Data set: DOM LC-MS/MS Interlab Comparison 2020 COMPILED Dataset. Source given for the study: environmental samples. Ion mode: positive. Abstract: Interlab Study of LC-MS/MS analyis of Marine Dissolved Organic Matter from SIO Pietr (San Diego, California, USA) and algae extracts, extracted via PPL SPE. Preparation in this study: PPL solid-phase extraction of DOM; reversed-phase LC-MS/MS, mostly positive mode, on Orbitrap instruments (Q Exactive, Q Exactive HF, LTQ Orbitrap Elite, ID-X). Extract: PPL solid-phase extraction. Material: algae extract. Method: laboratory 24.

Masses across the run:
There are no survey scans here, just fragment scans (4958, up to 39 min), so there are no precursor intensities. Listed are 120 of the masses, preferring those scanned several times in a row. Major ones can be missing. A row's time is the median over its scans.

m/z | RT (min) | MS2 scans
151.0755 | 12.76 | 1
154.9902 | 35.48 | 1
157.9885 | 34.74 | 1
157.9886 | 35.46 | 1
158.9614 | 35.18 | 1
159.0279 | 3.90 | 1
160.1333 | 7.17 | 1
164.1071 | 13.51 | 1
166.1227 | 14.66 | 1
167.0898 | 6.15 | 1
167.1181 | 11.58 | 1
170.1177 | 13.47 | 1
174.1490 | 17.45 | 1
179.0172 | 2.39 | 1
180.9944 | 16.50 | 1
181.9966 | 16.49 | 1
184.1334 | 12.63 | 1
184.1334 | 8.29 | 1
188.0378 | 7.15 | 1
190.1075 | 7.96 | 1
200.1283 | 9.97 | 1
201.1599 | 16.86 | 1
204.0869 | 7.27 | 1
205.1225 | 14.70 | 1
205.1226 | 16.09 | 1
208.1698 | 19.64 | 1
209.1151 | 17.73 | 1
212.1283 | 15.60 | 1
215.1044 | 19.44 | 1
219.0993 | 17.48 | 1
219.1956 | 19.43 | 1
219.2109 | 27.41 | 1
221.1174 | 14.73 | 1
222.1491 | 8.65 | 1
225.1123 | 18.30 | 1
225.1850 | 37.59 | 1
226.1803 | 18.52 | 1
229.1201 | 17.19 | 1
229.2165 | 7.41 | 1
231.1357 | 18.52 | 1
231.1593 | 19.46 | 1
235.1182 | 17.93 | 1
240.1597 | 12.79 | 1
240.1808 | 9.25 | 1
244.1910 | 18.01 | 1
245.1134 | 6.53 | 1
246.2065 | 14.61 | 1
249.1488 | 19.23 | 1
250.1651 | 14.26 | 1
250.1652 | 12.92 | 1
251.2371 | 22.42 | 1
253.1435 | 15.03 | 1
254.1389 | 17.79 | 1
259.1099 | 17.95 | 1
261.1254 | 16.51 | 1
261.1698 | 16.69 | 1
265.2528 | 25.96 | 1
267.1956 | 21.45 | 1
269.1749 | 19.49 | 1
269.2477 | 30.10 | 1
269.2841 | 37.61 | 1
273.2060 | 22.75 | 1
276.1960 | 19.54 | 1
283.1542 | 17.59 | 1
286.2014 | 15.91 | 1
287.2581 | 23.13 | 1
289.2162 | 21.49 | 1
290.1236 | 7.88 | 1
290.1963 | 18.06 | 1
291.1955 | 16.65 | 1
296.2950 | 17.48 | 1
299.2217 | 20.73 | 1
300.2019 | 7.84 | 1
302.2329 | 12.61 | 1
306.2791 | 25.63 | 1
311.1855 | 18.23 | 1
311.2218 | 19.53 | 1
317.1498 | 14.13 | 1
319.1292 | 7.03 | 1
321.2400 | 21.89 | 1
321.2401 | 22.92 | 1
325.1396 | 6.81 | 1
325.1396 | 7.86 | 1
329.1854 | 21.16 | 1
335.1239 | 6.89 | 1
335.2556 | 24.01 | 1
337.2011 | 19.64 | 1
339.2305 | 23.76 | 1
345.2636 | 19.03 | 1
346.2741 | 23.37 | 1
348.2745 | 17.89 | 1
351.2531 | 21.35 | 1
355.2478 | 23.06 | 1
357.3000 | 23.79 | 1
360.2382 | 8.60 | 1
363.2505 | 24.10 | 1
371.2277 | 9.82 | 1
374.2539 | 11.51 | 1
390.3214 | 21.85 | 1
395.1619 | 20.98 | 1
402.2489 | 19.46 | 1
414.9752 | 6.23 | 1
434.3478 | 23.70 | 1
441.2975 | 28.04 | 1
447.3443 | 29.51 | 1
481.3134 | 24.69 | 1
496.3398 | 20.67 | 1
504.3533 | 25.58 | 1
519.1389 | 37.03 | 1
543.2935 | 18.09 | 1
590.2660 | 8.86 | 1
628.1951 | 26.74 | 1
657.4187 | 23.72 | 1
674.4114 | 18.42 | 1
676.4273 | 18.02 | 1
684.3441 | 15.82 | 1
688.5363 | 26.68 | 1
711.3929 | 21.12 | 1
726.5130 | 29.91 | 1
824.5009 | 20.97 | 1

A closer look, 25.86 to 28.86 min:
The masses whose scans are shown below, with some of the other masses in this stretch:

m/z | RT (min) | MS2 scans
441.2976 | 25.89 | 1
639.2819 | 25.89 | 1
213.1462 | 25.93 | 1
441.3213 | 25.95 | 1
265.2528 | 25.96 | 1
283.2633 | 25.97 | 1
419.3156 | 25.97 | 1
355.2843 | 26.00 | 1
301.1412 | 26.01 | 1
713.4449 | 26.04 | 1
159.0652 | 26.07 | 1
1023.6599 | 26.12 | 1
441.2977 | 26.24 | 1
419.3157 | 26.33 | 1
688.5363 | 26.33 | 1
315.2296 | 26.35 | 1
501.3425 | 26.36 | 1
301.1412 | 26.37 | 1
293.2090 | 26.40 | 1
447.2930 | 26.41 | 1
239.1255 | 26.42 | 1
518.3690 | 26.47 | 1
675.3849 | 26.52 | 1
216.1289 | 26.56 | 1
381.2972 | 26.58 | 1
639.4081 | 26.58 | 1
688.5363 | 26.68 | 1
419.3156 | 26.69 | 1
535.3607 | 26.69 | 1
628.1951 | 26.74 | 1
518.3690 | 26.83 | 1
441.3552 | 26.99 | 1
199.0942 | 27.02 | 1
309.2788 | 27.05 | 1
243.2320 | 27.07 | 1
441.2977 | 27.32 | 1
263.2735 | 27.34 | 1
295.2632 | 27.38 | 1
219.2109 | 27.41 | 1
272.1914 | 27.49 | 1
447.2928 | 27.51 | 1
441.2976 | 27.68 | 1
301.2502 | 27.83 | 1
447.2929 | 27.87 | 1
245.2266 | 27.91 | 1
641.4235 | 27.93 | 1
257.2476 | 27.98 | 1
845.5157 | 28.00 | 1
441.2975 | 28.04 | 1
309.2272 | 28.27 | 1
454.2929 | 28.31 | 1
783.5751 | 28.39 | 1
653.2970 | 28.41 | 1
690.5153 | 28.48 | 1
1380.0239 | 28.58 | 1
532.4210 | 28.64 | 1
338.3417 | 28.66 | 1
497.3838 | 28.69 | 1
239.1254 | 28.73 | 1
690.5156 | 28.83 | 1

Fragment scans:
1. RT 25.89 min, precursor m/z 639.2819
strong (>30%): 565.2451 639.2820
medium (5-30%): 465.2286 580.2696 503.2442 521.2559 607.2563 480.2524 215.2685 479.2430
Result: Ion formula probably C36H39N4O7+.
Fragment ions: m/z 479.2430 C29H35O6+; m/z 521.2559 C32H33N4O3+; m/z 565.2451 C33H33N4O5+ (C3H6O2 lost); m/z 607.2563 C35H35N4O6+ (CH4O lost); m/z 639.2820 C36H39N4O7+ (precursor)

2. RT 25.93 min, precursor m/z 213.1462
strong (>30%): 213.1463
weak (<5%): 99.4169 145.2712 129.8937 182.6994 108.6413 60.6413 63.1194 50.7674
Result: The ion is C10H22NaO3+. This ion alone may not settle the call.

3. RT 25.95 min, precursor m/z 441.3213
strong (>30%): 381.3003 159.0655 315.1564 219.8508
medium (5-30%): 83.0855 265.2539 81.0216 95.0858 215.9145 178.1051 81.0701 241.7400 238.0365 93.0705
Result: Ion formula probably C25H45O6+.
Fragment ions: m/z 81.0701 C6H9+; m/z 83.0855 C6H11+; m/z 93.0705 C7H9+; m/z 95.0858 C7H11+; m/z 159.0655 C7H11O4+; m/z 265.2539 C18H33O+; m/z 381.3003 C23H41O4+ (C2H4O2 lost)

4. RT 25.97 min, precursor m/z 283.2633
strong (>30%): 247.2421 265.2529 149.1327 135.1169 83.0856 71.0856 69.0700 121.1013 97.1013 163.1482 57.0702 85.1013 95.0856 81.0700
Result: The ion is C18H35O2+.
Fragment ions: m/z 57.0702 C4H9+; m/z 69.0700 C5H9+; m/z 71.0856 C5H11+; m/z 81.0700 C6H9+; m/z 83.0856 C6H11+; m/z 85.1013 C6H13+; m/z 95.0856 C7H11+; m/z 97.1013 C7H13+; m/z 135.1169 C10H15+; m/z 149.1327 C11H17+; m/z 247.2421 C18H31+ (2 H2O lost); m/z 265.2529 C18H33O+ (H2O lost)

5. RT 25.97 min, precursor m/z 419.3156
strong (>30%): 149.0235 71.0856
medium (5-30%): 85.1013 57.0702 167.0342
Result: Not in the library, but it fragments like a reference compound (CC(CC(=O)OCC=CCO)C1CCC2C3CCC4CC(O)CCC4(C)C3CCC12C) offset by -14.0157 = -CH2. So [M+H]+ of C26H42O4. Reads as one CH2 fewer (demethylated form or lower homolog).
Fragment ions: m/z 57.0702 C4H9+; m/z 71.0856 C5H11+; m/z 85.1013 C6H13+; m/z 149.0235 C8H5O3+; m/z 167.0342 C8H7O4+

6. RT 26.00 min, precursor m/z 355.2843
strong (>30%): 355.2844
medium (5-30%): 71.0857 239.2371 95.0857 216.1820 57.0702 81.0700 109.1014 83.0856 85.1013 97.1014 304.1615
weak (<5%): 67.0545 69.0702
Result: The ion is C21H39O4+. Likely class: Glycerolipids.
Fragment ions: m/z 57.0702 C4H9+; m/z 67.0545 C5H7+; m/z 69.0702 C5H9+; m/z 71.0857 C5H11+; m/z 81.0700 C6H9+; m/z 83.0856 C6H11+; m/z 85.1013 C6H13+; m/z 95.0857 C7H11+; m/z 97.1014 C7H13+; m/z 109.1014 C8H13+; m/z 239.2371 C16H31O+; m/z 355.2844 C21H39O4+ (precursor)

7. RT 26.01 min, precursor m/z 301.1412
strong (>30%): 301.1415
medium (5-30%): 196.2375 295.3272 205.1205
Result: Ion formula probably C16H22NaO4+.

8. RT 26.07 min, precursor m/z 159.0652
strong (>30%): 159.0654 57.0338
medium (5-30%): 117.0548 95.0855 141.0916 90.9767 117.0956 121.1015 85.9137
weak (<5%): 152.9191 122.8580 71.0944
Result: The ion is C7H11O4+.

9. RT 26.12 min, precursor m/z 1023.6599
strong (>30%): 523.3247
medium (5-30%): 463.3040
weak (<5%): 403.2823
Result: Ion formula probably C54H96NaO16+. This ion alone may not settle the call. Some main peaks are unassigned, so the spectrum may be mixed.

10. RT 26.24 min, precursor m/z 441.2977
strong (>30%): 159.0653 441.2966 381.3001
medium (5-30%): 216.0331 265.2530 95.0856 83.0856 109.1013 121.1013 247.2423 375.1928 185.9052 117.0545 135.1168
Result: [M+Na]+ of C26H42O4; a weak lead is Diisononyl phthalate, CC(C)CCCCCCOC(=O)c1ccccc1C(=O)OCCCCCCC(C)C or something close to it. Likely class: Benzene and substituted derivatives. This ion alone may not settle the call.
Fragment ions: m/z 83.0856 C6H11+; m/z 95.0856 C7H11+; m/z 109.1013 C8H13+; m/z 117.0545 C5H9O3+; m/z 135.1168 C10H15+; m/z 159.0653 C7H11O4+; m/z 247.2423 C18H31+; m/z 265.2530 C18H33O+; m/z 381.3001 C23H41O4+ (C3HNa lost); m/z 441.2966 C26H42NaO4+ (precursor)

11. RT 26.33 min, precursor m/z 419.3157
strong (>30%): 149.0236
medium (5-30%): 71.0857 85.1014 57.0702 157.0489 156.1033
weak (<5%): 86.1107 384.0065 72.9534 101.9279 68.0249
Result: Formula candidates: C26H43O4+, score 0.79. If right, neutral C26H42O4, [M+H]+. If C26H43O4+: fragments: 157.0489 C7H9O4+, 149.0236 C8H5O3+, 85.1014 C6H13+, 71.0857 C5H11+, 57.0702 C4H9+.

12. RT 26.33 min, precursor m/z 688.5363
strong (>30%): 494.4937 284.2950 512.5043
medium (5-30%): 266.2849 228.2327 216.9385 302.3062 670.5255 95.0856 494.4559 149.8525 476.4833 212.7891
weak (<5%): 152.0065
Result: [M+H]+ of C38H73NO9; probably alpha-glucuronyl ceramide, CCCCCCCCCCCCCCCC(O)C(COC1OC(C(=O)O)C(O)C(O)C1O)NC(=O)CCCCCCCCCCCCC or a near isomer. Likely class: Sphingolipids.
Fragment ions: m/z 95.0856 C7H11+; m/z 228.2327 C14H30NO+; m/z 266.2849 C18H36N+; m/z 284.2950 C18H38NO+; m/z 302.3062 C18H40NO2+; m/z 476.4833 C32H62NO+; m/z 494.4937 C32H64NO2+; m/z 512.5043 C32H66NO3+; m/z 670.5255 C38H72NO8+ (H2O lost)

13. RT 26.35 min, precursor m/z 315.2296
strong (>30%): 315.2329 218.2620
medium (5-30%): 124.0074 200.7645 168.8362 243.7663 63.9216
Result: The ion is C19H32NaO2+. This ion alone may not settle the call.

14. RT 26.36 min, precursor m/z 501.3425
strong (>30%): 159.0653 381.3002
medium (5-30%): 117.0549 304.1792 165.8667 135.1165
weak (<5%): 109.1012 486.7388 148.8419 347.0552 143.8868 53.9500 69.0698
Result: C27H49O8+; most likely C27H48O8 as [M+H]+. No structure assigned.
Chance of each structure for C27H48O8 [M+H]+: 2,3-diacetyloxypropyl 12-acetyloxyoctadecanoate, CCCCCCC(CCCCCCCCCCC(=O)OCC(COC(C)=O)OC(C)=O)OC(C)=O 0.25; CCCCCCCC(CCCCCCCCCC(=O)OCC(COC(C)=O)OC(C)=O)OC(C)=O 0.06; 2,3-diacetyloxypropyl 3-acetyloxyoctadecanoate, CCCCCCCCCCCCCCCC(CC(=O)OCC(COC(C)=O)OC(C)=O)OC(C)=O 0.05; 2,3-diacetyloxypropyl 9-acetyloxyoctadecanoate, CCCCCCCCCC(CCCCCCCC(=O)OCC(COC(C)=O)OC(C)=O)OC(C)=O 0.04; something else 0.60
Fragment ions: m/z 69.0698 C5H9+; m/z 109.1012 C8H13+; m/z 117.0549 C5H9O3+; m/z 135.1165 C10H15+; m/z 159.0653 C7H11O4+; m/z 381.3002 C23H41O4+

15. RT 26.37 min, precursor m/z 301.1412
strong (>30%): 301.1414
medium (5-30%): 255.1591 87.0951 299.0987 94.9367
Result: The ion is C16H22NaO4+. This ion alone may not settle the call.

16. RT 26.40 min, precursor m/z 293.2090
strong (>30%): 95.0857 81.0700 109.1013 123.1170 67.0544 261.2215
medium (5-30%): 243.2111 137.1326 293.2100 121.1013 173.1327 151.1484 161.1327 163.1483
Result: Fragments with one fitting formula: 151.1484 C11H19+, 137.1326 C10H17+, 123.1170 C9H15+, 109.1013 C8H13+, 95.0857 C7H11+, 81.0700 C6H9+, 67.0544 C5H7+.

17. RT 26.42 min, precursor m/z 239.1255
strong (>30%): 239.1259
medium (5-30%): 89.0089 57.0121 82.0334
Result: The ion is C11H20NaO4+. This ion alone may not settle the call.

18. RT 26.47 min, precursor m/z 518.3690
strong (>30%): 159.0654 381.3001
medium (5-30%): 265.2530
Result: [M+NH4]+ of C27H48O8; a weak lead is 2,3-diacetyloxypropyl 9-acetyloxyoctadecanoate, CCCCCCCCCC(CCCCCCCC(=O)OCC(COC(C)=O)OC(C)=O)OC(C)=O or something close to it.
Fragment ions: m/z 159.0654 C7H11O4+; m/z 265.2530 C18H33O+; m/z 381.3001 C23H41O4+

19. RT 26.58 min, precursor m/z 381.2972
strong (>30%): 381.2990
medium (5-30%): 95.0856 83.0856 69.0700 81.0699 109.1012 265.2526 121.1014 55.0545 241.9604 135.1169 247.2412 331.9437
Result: Tentatively the lipid MG 18:0 (C21H42O4, [M+Na]+).
Fragment ions: m/z 55.0545 C4H7+; m/z 69.0700 C5H9+; m/z 81.0699 C6H9+; m/z 83.0856 C6H11+; m/z 95.0856 C7H11+; m/z 109.1012 C8H13+; m/z 135.1169 C10H15+; m/z 265.2526 C18H33O+; m/z 381.2990 C21H42NaO4+ (precursor)

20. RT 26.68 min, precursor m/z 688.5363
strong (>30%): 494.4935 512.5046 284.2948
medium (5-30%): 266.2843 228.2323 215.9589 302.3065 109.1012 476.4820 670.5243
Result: [M+H]+ of C38H73NO9; probably alpha-glucuronyl ceramide, CCCCCCCCCCCCCCCC(O)C(COC1OC(C(=O)O)C(O)C(O)C1O)NC(=O)CCCCCCCCCCCCC or a near isomer. Likely class: Sphingolipids.
Fragment ions: m/z 109.1012 C8H13+; m/z 228.2323 C14H30NO+; m/z 266.2843 C18H36N+; m/z 284.2948 C18H38NO+; m/z 302.3065 C18H40NO2+; m/z 476.4820 C32H62NO+; m/z 494.4935 C32H64NO2+; m/z 512.5046 C32H66NO3+; m/z 670.5243 C38H72NO8+ (H2O lost)

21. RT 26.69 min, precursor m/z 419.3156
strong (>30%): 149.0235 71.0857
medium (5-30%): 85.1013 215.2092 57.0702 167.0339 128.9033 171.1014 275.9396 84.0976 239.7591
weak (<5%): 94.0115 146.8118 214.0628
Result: Formula candidates: C26H43O4+, score 0.79. If right, neutral C26H42O4, [M+H]+. If C26H43O4+: assigned product ions: 171.1014 C9H15O3+, 167.0339 C8H7O4+, 149.0235 C8H5O3+, 85.1013 C6H13+, 71.0857 C5H11+, 57.0702 C4H9+.

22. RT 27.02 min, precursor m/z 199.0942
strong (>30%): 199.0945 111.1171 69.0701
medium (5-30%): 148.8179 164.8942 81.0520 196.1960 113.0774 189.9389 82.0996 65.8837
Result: Fragments with one fitting formula: 69.0701 C5H9+.

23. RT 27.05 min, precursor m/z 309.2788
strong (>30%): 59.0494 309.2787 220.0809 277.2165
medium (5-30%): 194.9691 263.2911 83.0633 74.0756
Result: Ion formula probably C20H37O2+.

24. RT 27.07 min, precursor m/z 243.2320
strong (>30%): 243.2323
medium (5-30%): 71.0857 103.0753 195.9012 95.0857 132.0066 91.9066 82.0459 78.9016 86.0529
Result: C15H31O2+; most likely C15H30O2 as [M+H]+. No structure assigned.

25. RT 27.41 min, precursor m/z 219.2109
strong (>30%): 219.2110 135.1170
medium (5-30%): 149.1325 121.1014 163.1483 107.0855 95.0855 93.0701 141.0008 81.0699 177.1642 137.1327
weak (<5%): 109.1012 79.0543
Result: The ion is C16H27+.
Fragment ions: m/z 79.0543 C6H7+; m/z 81.0699 C6H9+; m/z 93.0701 C7H9+; m/z 95.0855 C7H11+; m/z 107.0855 C8H11+; m/z 109.1012 C8H13+; m/z 135.1170 C10H15+ (C6H12 lost); m/z 137.1327 C10H17+ (C6H10 lost); m/z 149.1325 C11H17+ (C5H10 lost); m/z 163.1483 C12H19+ (C4H8 lost); m/z 177.1642 C13H21+ (C3H6 lost); m/z 219.2110 C16H27+ (precursor)

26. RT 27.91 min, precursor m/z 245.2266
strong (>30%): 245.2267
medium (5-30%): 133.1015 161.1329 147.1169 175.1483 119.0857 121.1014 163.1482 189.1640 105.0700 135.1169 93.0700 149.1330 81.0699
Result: The ion is C18H29+.
Fragment ions: m/z 81.0699 C6H9+; m/z 93.0700 C7H9+; m/z 105.0700 C8H9+; m/z 119.0857 C9H11+; m/z 133.1015 C10H13+; m/z 135.1169 C10H15+; m/z 147.1169 C11H15+ (C7H14 lost); m/z 149.1330 C11H17+ (C7H12 lost); m/z 161.1329 C12H17+ (C6H12 lost); m/z 163.1482 C12H19+ (C6H10 lost); m/z 175.1483 C13H19+ (C5H10 lost); m/z 189.1640 C14H21+ (C4H8 lost); m/z 245.2267 C18H29+ (precursor)

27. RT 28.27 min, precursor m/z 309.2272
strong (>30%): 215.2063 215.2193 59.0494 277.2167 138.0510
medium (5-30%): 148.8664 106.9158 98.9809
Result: Ion formula probably C15H33O6+. This scan alone may not settle the call.

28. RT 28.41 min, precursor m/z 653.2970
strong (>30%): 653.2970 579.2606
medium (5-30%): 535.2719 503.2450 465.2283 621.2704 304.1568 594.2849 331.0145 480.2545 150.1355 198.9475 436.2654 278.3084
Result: C37H41N4O7+; most likely C37H40N4O7 as [M+H]+. No structure assigned. Likely class: Tetrapyrroles and derivatives.
Chance of each structure for C37H40N4O7 [M+H]+: C=Cc1c(C)c2cc3nc(c4c5nc(cc6[nH]c(cc1[nH]2)c(C)c6CC)C(C)=C5C(=O)OC4(OC)C(=O)OC)C(CCC(=O)OC)C3C 0.30; C=Cc1c2[nH]c(c1C)C=C1N=C(C(=C(O)C(=O)OC)C3=NC(=CC4=NC(=C2)C(C)=C4CC)C(C)=C3C(=O)OC)C(CCC(=O)OC)C1C 0.24; CCC1=C(C=O)c2cc3[nH]c(cc4nc(c5c6[nH]c(cc1n2)c(C)c6C(=O)C5(OC)C(=O)OC)C(CCC(=O)OC)C4C)c(C)c3CC (in silico) 0.03; something else 0.43
Fragment ions: m/z 304.1568 C20H20N2O+•; m/z 480.2545 C32H34NO3+; m/z 535.2719 C33H35N4O3+; m/z 579.2606 C34H35N4O5+ (C3H6O2 lost); m/z 621.2704 C36H37N4O6+ (CH4O lost); m/z 653.2970 C37H41N4O7+ (precursor)

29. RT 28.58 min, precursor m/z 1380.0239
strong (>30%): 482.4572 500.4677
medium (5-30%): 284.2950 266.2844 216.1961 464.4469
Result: Tentatively the lipid HexCer 31:1;O4 (C37H71NO10, [2M+H]+). This ion alone may not settle the call.
Fragment ions: m/z 216.1961 C12H26NO2+; m/z 266.2844 C18H36N+; m/z 284.2950 C18H38NO+; m/z 464.4469 C30H58NO2+; m/z 482.4572 C30H60NO3+; m/z 500.4677 C30H62NO4+

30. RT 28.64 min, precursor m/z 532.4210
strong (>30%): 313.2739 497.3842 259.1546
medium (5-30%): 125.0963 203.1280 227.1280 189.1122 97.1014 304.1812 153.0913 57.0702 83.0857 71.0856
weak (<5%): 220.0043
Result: C29H58NO7+; most likely C29H54O7 as [M+NH4]+. No structure assigned. Likely class: Glycerolipids.
Chance of each structure for C29H54O7 [M+NH4]+: CCCCCCCCCCCCCCCC(=O)OCC(CO)OC(=O)CCCCCCCC(=O)OC (in silico) 0.05; CCCCCCCCCCCCCCCC(=O)OC(CO)COC(=O)CCCCCCCC(=O)OC (in silico) 0.05; something else 0.90
Fragment ions: m/z 57.0702 C4H9+; m/z 71.0856 C5H11+; m/z 83.0857 C6H11+; m/z 97.1014 C7H13+; m/z 125.0963 C8H13O+; m/z 153.0913 C9H13O2+; m/z 189.1122 C9H17O4+; m/z 203.1280 C10H19O4+; m/z 227.1280 C12H19O4+; m/z 259.1546 C13H23O5+; m/z 313.2739 C19H37O3+; m/z 497.3842 C29H53O6+ (H2O + NH3 lost)

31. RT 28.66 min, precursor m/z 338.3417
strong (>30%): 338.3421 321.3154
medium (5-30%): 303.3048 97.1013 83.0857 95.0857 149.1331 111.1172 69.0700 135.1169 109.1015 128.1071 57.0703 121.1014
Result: Lipid FA 22:1 amide (C22H43NO, [M+H]+), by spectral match. (fatty acid amide).
Fragment ions: m/z 57.0703 C4H9+; m/z 69.0700 C5H9+; m/z 83.0857 C6H11+; m/z 95.0857 C7H11+; m/z 97.1013 C7H13+; m/z 109.1015 C8H13+; m/z 111.1172 C8H15+; m/z 128.1071 C7H14NO+; m/z 135.1169 C10H15+; m/z 149.1331 C11H17+; m/z 303.3048 C22H39+ (H2O + NH3 lost); m/z 321.3154 C22H41O+ (NH3 lost); m/z 338.3421 C22H44NO+ (precursor)

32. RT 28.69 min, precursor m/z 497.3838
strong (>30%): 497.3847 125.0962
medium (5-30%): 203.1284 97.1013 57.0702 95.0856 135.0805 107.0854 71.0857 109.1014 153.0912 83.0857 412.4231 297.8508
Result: Comes out with scan 30, and together they fit one molecule, C29H54O7, as [M+NH4]+ there and [M+H-H2O]+ here. The ion is then C29H53O6+.
Fragment ions: m/z 57.0702 C4H9+; m/z 71.0857 C5H11+; m/z 83.0857 C6H11+; m/z 95.0856 C7H11+; m/z 97.1013 C7H13+; m/z 107.0854 C8H11+; m/z 109.1014 C8H13+; m/z 125.0962 C8H13O+; m/z 135.0805 C9H11O+; m/z 153.0912 C9H13O2+; m/z 203.1284 C10H19O4+; m/z 497.3847 C29H53O6+ (precursor)

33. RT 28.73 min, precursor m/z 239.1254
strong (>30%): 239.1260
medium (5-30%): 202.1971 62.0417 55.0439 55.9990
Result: The ion is C11H20NaO4+. This ion alone may not settle the call.

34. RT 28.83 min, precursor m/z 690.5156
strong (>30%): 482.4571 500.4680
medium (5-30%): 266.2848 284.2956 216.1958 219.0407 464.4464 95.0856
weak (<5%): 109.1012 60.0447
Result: Probably HexCer 31:1;O4, C37H71NO10, as [M+H]+.
Fragment ions: m/z 60.0447 C2H6NO+; m/z 95.0856 C7H11+; m/z 109.1012 C8H13+; m/z 216.1958 C12H26NO2+; m/z 266.2848 C18H36N+; m/z 284.2956 C18H38NO+; m/z 464.4464 C30H58NO2+; m/z 482.4571 C30H60NO3+; m/z 500.4680 C30H62NO4+

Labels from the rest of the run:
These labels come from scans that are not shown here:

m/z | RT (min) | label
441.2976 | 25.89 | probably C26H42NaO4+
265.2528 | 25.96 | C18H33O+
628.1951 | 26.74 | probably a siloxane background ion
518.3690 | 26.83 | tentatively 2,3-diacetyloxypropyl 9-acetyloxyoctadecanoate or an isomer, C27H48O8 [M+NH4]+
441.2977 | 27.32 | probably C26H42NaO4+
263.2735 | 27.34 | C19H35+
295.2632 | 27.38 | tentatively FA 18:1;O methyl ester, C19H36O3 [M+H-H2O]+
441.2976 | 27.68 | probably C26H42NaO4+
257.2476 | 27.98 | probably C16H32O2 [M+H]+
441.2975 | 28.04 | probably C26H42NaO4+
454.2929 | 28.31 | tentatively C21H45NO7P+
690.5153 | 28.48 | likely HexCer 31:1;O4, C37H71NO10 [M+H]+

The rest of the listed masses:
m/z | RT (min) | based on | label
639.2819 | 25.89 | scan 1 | tentatively C36H39N4O7+
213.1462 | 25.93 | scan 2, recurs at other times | probably C10H22NaO3+ (perhaps background, or a peak's tail)
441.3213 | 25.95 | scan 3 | tentatively C25H45O6+
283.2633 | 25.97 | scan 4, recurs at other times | C18H35O2+ (perhaps background, or a peak's tail)
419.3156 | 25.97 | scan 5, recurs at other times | probably C26H42O4 [M+H]+ (perhaps background, or a peak's tail)
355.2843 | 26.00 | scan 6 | C21H39O4+
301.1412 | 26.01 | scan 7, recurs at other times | tentatively C16H22NaO4+ (perhaps background, or a peak's tail)
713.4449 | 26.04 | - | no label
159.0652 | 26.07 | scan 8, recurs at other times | probably C7H11O4+ (perhaps background, or a peak's tail)
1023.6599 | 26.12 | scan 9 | tentatively C54H96NaO16+ (the spectrum may be mixed)
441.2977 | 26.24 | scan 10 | tentatively Diisononyl phthalate or an isomer, C26H42O4 [M+Na]+, usually a lab contaminant
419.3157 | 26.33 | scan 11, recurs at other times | no label (perhaps background, or a peak's tail)
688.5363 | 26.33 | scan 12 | likely alpha-glucuronyl ceramide or an isomer, C38H73NO9 [M+H]+
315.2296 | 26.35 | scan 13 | probably C19H32NaO2+
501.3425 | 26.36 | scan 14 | probably C27H48O8 [M+H]+
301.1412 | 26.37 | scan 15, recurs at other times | probably C16H22NaO4+ (perhaps background, or a peak's tail)
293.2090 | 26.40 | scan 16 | no label
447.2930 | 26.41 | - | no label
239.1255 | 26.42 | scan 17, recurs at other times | probably C11H20NaO4+ (perhaps background, or a peak's tail)
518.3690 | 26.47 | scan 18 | tentatively 2,3-diacetyloxypropyl 9-acetyloxyoctadecanoate or an isomer, C27H48O8 [M+NH4]+
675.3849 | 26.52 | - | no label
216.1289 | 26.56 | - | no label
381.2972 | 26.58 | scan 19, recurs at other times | tentatively MG 18:0, C21H42O4 [M+Na]+ (perhaps background, or a peak's tail)
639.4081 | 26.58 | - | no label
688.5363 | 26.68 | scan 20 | likely alpha-glucuronyl ceramide or an isomer, C38H73NO9 [M+H]+
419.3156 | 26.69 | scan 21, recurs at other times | no label (perhaps background, or a peak's tail)
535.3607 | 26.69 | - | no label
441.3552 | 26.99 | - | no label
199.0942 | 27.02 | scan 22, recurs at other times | no label (perhaps background, or a peak's tail)
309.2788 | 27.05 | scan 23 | tentatively C20H37O2+
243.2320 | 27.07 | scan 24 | probably C15H30O2 [M+H]+
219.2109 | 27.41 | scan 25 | C16H27+
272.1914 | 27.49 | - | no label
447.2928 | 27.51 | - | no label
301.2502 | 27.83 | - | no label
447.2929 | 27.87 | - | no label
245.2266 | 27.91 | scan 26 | C18H29+
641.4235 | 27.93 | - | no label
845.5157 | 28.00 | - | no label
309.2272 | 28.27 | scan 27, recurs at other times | tentatively C15H33O6+ (perhaps background, or a peak's tail)
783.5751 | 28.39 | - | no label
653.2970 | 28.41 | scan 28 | probably C37H40N4O7 [M+H]+
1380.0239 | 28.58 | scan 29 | tentatively HexCer 31:1;O4, C37H71NO10 [2M+H]+
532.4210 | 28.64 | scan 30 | probably C29H54O7 [M+NH4]+
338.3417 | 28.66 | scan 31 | putatively FA 22:1 amide, C22H43NO [M+H]+, usually a lab contaminant
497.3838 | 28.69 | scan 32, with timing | probably [M+H-H2O]+ of the molecule that gives 532.4210 (C29H54O7)
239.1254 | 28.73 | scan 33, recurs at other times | probably C11H20NaO4+ (perhaps background, or a peak's tail)
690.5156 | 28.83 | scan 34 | likely HexCer 31:1;O4, C37H71NO10 [M+H]+

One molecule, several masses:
- At 28.64 min, 2 masses probably come from one molecule, C29H54O7: 532.4210 [M+NH4]+ and 497.3838 [M+H-H2O]+.